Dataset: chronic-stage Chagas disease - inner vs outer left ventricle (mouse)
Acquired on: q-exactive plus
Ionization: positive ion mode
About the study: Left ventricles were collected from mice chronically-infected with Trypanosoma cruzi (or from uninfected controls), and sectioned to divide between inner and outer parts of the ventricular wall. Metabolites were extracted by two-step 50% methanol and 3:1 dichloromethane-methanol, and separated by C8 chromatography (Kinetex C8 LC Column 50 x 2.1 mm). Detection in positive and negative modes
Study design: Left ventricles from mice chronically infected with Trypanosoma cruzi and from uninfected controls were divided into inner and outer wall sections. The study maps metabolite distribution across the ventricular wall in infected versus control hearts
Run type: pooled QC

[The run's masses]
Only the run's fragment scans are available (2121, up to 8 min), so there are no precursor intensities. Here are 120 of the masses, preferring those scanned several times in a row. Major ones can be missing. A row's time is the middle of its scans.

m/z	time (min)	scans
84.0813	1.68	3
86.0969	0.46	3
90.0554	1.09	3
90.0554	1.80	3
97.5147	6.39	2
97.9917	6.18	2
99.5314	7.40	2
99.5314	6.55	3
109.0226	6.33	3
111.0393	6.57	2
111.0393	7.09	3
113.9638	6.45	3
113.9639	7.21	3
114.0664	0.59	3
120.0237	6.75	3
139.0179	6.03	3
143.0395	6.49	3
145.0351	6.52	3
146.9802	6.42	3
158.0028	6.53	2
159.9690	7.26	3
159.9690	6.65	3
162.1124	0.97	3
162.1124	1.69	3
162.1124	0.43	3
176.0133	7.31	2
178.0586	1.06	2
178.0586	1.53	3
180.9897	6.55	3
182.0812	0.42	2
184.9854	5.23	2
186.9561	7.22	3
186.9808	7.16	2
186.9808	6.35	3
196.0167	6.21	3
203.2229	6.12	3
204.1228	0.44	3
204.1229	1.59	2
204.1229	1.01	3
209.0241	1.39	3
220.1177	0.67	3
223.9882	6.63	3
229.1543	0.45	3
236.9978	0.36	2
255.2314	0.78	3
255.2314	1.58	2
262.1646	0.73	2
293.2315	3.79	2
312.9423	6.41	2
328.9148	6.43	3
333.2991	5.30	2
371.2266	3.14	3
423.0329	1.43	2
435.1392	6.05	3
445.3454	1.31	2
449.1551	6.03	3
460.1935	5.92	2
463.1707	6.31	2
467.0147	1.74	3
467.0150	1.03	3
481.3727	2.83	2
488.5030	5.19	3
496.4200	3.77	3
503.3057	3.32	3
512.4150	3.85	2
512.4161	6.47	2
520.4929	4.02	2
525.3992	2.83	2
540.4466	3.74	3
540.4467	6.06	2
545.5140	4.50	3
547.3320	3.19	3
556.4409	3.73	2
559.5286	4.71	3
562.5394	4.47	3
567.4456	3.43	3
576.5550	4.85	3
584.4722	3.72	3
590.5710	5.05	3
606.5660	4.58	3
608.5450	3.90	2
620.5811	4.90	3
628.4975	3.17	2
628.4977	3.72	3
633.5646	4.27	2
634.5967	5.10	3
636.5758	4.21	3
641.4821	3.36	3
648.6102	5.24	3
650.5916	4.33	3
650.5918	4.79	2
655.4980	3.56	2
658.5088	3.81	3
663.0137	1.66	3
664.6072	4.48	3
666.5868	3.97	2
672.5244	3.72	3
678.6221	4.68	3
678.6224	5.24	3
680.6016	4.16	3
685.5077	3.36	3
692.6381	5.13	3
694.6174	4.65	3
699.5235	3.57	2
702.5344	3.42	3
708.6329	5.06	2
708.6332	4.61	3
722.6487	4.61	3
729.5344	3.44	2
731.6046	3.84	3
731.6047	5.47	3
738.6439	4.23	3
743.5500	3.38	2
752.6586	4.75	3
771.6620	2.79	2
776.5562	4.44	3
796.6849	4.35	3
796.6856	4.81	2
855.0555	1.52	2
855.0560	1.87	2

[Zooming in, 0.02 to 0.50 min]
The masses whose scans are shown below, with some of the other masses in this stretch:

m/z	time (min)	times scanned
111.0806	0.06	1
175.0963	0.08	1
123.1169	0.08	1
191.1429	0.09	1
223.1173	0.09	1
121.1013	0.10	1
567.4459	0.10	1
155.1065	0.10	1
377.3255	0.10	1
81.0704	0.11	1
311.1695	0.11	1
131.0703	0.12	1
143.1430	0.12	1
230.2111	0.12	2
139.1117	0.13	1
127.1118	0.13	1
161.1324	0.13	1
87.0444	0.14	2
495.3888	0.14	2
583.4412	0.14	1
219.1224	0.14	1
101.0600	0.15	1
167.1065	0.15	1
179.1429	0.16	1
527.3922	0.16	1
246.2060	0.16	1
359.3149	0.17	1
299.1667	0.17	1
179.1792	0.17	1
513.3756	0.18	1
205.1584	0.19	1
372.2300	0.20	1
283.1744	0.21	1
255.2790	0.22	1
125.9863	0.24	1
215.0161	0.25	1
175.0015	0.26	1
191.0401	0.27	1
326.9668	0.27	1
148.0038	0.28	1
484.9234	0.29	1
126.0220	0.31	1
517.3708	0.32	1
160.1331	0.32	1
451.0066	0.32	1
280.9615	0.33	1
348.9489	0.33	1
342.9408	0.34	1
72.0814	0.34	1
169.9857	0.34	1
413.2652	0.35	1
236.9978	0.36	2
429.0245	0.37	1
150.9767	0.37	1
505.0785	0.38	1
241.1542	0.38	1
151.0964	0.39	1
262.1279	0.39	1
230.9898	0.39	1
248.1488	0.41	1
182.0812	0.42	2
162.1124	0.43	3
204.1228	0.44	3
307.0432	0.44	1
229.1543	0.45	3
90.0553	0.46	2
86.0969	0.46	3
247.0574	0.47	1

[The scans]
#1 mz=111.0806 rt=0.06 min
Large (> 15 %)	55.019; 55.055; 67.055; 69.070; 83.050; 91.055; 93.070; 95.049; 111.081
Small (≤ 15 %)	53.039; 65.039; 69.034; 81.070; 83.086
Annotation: Likely formula C7H10O ([M+H]+, ion C7H11O+). (p = 0.86)

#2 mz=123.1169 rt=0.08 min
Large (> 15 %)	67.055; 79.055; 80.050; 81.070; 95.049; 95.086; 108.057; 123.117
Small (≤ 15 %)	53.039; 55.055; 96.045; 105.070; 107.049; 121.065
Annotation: Fragments: 95.086 C7H11+, 81.070 C6H9+, 79.055 C6H7+, 67.055 C5H7+, 55.055 C4H7+, 53.039 C4H5+. The ion is C9H15+. (p = 0.98)

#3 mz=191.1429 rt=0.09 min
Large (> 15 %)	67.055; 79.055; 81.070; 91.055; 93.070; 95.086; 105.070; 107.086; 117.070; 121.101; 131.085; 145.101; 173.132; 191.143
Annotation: Level 3: related to the [M+H-2H2O]+ ion of 5-hydroxyculmorin, CC1(C)C(O)CCC2(C)C3C(O)CC2(C)C(O)C31, with -C2H4 (-28.0313 Da). Ion formula C13H19O+. The scaffold is a hypothesis.

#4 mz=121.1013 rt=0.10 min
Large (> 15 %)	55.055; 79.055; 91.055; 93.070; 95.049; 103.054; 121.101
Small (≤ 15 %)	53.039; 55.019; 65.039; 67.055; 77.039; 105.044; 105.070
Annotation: The ion is C9H13+. (p = 1.00)

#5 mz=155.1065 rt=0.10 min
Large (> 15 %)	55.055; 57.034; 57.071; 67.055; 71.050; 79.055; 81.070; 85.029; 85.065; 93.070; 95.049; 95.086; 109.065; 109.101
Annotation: Likely formula C9H14O2 ([M+H]+, ion C9H15O2+). (p = 0.83)

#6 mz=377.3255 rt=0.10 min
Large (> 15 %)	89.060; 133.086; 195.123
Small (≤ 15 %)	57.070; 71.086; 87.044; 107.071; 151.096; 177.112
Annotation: Peaks explained: 195.123 C8H19O5+, 151.096 C6H15O4+, 107.071 C4H11O3+. [M+H]+ of C21H44O5; a weak lead is 2-[2-[2-(2-tridecoxyethoxy)ethoxy]ethoxy]ethanol, CCCCCCCCCCCCCOCCOCCOCCOCCO or something close to it. (p = 0.52). Likely class: Organooxygen compounds.
Possible structures for C21H44O5 [M+H]+ (probability): 2-[2-[2-(2-tridecoxyethoxy)ethoxy]ethoxy]ethanol, CCCCCCCCCCCCCOCCOCCOCCOCCO, p=0.34; other, p=0.66

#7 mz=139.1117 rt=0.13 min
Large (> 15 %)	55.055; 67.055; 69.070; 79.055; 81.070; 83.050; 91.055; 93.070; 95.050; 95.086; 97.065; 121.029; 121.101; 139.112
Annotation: The ion is C9H15O+. (p = 1.00)

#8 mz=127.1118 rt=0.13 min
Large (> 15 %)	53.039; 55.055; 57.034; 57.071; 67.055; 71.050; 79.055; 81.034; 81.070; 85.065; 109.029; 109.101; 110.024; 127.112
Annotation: Fragment formulas: 81.070 C6H9+, 71.050 C4H7O+, 67.055 C5H7+, 57.071 C4H9+. The ion is C8H15O+. (p = 1.00)

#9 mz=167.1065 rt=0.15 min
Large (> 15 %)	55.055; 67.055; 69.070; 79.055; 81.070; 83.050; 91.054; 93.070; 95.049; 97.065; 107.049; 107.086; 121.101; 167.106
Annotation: Likely formula C10H14O2 ([M+H]+, ion C10H15O2+). (p = 0.91).
Possible structures for C10H14O2 [M+H]+ (probability): Nepetalactone, CC1=COC(=O)C2C(C)CCC12, p=0.07; 3-propan-2-ylidene-5-prop-1-en-2-yloxolan-2-one, C=C(C)C1CC(=C(C)C)C(=O)O1, p=0.07; Mintlactone, CC1=C2CCC(C)CC2OC1=O, p=0.04; 2,4-dimethyl-3-(2-methylprop-1-enyl)-2H-furan-5-one, CC(C)=CC1=C(C)C(=O)OC1C, p=0.04; other, p=0.78

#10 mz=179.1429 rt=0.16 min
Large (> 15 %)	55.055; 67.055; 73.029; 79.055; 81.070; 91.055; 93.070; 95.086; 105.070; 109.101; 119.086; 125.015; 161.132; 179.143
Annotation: The ion is C12H19O+. May be an in-source fragment. (p = 1.00)

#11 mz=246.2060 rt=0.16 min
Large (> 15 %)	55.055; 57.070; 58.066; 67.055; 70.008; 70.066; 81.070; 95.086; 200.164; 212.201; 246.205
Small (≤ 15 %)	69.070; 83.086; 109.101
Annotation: The ion is C13H28NO3+. (p = 0.99)

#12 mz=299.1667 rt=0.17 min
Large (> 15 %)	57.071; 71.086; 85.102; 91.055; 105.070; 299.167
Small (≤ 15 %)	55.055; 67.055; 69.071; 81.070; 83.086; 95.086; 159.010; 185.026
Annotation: Likely formula C16H26O3S ([M+H]+, ion C16H27O3S+). (p = 0.99). Likely class: Benzene and substituted derivatives.
Possible structures for C16H26O3S [M+H]+ (probability): 4-decylbenzenesulfonic acid, CCCCCCCCCCc1ccc(S(=O)(=O)O)cc1, p=0.47; other, p=0.53

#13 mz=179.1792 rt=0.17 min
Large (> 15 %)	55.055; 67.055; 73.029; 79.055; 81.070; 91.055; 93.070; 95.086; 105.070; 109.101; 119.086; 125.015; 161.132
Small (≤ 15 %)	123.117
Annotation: The ion is C13H23+. (p = 1.00)

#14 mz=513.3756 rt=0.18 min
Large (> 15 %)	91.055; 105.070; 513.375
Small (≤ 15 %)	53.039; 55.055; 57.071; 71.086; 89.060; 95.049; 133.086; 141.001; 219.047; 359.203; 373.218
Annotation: Tentative composition C33H53O2S+. (p = 0.61).
Possible structures for C33H52O2S [M+H]+ (probability): CCCCCCCCCCCc1ccc(S(=O)(=O)c2ccc(CCCCCCCCCC)cc2)cc1 (in silico), p=0.19; other, p=0.81

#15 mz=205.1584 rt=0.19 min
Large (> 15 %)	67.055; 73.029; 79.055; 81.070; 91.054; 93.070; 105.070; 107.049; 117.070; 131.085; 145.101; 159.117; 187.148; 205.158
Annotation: Assigned product ions: 131.085 C10H11+, 91.054 C7H7+. The ion is C14H21O+. (p = 0.99)

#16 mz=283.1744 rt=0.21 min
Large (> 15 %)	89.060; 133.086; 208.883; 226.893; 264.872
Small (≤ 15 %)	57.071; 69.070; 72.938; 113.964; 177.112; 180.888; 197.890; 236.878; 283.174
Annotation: Assigned ions: 89.060 C4H9O2+, 57.071 C4H9+. The ion is C12H27O7+. (p = 0.99) Likely class: Organooxygen compounds. May be an in-source fragment.

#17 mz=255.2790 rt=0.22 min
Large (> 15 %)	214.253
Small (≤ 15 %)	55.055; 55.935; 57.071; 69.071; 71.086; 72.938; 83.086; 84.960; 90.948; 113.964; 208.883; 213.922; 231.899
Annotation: Tentative composition C16H35N2+. (p = 0.53)

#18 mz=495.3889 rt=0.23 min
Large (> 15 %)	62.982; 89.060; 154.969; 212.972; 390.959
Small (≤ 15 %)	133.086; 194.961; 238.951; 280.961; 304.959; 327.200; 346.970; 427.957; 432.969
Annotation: The ion is C26H55O8+. A better scan would help confirm this. Some main peaks are unassigned, so the spectrum may be mixed.

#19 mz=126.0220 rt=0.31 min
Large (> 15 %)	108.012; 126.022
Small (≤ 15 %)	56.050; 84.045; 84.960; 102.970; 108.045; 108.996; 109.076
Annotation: Fragment formulas: 108.996 C2H5O3S+, 108.012 C2H6NO2S+. Best structure, with high confidence: Taurine, NCCS(=O)(=O)O (C2H7NO3S, [M+H]+). (p = 0.97). Likely class: Organic sulfonic acids and derivatives.
Possible structures for C2H7NO3S [M+H]+ (probability): Taurine, NCCS(=O)(=O)O, p=0.97; other, p=0.03

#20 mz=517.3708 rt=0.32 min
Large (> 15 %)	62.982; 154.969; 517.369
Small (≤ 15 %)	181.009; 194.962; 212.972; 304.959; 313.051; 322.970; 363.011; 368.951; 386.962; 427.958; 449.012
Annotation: The ion is C26H54NaO8+. Another ion of the same compound would help confirm this.

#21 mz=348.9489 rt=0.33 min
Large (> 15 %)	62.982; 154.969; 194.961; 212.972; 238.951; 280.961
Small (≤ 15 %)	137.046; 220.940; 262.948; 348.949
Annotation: Likely inorganic or metal-containing ion. (p = 0.80)

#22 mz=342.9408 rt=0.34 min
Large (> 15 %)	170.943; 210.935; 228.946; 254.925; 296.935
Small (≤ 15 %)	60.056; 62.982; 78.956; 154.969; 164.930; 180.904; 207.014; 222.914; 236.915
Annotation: Likely inorganic or metal-containing ion. (p = 0.80)

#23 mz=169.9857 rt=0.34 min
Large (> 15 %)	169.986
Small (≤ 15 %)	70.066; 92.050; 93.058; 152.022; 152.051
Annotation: Appears at about the same time as scan 19, and together they fit one molecule, C2H7NO3S, as [M+H]+ there and [M+2Na-H]+ here. Without that clue: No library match. Formula: undetermined.

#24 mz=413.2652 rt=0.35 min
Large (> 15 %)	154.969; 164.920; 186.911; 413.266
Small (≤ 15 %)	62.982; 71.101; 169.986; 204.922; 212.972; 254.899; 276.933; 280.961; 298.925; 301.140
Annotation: Tentative composition C24H38NaO4+. A better scan would help confirm this.

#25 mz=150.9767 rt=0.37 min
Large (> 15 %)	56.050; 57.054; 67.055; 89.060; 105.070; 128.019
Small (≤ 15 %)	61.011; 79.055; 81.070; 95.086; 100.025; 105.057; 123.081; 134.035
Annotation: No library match. Formula: undetermined.

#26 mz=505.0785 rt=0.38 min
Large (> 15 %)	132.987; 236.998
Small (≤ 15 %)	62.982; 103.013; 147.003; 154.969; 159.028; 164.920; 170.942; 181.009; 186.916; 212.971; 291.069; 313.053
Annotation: Likely inorganic or metal-containing ion. (p = 0.80)

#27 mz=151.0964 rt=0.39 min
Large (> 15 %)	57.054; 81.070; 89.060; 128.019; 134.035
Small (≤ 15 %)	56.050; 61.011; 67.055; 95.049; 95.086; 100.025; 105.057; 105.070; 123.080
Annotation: Likely formula C6H14O4 ([M+H]+, ion C6H15O4+).

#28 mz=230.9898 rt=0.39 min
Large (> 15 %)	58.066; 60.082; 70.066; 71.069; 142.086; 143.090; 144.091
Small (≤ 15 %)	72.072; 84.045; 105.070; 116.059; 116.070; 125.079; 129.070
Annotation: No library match. Formula: undetermined.

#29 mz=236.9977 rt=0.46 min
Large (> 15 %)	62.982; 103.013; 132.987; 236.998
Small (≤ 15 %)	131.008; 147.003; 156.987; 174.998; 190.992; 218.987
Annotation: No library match. Tentative formulas, best first: C7H10O5PS+, score 0.39; C8H10ClO4S+, score 0.11.

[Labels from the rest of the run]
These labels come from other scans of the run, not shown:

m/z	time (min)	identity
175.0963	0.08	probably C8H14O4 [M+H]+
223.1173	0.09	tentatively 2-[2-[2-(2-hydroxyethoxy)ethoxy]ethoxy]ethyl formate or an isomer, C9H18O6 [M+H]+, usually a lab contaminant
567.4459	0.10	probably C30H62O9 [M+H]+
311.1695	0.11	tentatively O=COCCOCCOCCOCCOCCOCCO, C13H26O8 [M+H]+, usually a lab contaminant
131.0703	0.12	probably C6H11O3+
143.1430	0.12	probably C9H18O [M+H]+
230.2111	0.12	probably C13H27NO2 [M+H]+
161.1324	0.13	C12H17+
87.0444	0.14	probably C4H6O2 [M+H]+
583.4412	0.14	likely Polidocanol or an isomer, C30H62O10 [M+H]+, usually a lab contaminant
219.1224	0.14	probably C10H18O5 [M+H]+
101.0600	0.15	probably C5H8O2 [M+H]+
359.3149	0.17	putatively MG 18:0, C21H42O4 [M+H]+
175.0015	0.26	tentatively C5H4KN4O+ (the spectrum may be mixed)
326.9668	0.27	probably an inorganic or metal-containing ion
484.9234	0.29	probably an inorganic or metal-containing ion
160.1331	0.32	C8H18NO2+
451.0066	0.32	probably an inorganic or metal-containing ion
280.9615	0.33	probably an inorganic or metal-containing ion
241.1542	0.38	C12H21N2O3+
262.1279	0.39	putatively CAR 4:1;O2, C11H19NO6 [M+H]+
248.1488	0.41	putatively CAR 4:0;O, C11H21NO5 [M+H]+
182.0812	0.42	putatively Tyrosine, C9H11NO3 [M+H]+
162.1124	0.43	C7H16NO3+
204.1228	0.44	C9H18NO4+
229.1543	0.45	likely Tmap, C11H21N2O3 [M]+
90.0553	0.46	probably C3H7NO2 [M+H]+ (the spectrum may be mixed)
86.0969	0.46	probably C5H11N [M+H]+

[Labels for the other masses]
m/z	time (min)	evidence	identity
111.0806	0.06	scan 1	probably C7H10O [M+H]+
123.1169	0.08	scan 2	C9H15+
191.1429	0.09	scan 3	C13H19O+
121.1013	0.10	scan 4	C9H13+
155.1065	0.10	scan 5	probably C9H14O2 [M+H]+
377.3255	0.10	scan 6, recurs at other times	tentatively 2-[2-[2-(2-tridecoxyethoxy)ethoxy]ethoxy]ethanol or an isomer, C21H44O5 [M+H]+, usually a lab contaminant (perhaps background, or a peak's tail)
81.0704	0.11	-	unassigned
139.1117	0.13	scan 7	C9H15O+
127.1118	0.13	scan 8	C8H15O+
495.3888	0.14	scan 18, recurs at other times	probably C26H55O8+ (the spectrum may be mixed) (perhaps background, or a peak's tail)
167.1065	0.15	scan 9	probably C10H14O2 [M+H]+
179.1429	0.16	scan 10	C12H19O+
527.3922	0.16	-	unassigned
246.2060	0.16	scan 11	C13H28NO3+
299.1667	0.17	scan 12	probably C16H26O3S [M+H]+
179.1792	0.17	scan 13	C13H23+
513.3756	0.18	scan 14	tentatively C33H53O2S+
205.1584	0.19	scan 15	C14H21O+
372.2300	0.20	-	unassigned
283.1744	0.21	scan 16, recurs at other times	C12H27O7+ (perhaps background, or a peak's tail)
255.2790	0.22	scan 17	tentatively C16H35N2+
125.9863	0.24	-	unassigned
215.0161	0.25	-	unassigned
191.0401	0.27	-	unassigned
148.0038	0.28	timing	probably [M+Na]+ of the molecule that gives 126.0220 (Taurine)
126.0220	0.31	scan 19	Taurine, C2H7NO3S [M+H]+
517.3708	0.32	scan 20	probably C26H54NaO8+
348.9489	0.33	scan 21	probably an inorganic or metal-containing ion
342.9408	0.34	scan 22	probably an inorganic or metal-containing ion
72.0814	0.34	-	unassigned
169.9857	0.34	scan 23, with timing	probably [M+2Na-H]+ of the molecule that gives 126.0220 (Taurine)
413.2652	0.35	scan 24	tentatively C24H38NaO4+
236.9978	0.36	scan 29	unassigned
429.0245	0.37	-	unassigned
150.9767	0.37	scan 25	unassigned
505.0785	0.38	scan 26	probably an inorganic or metal-containing ion
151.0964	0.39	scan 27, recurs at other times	probably C6H14O4 [M+H]+ (perhaps background, or a peak's tail)
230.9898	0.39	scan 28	unassigned
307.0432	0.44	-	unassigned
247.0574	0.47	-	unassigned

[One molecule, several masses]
- At 0.31 min, 3 masses probably come from one molecule, Taurine (C2H7NO3S): 126.0220 [M+H]+, 148.0038 [M+Na]+ and 169.9857 [M+2Na-H]+.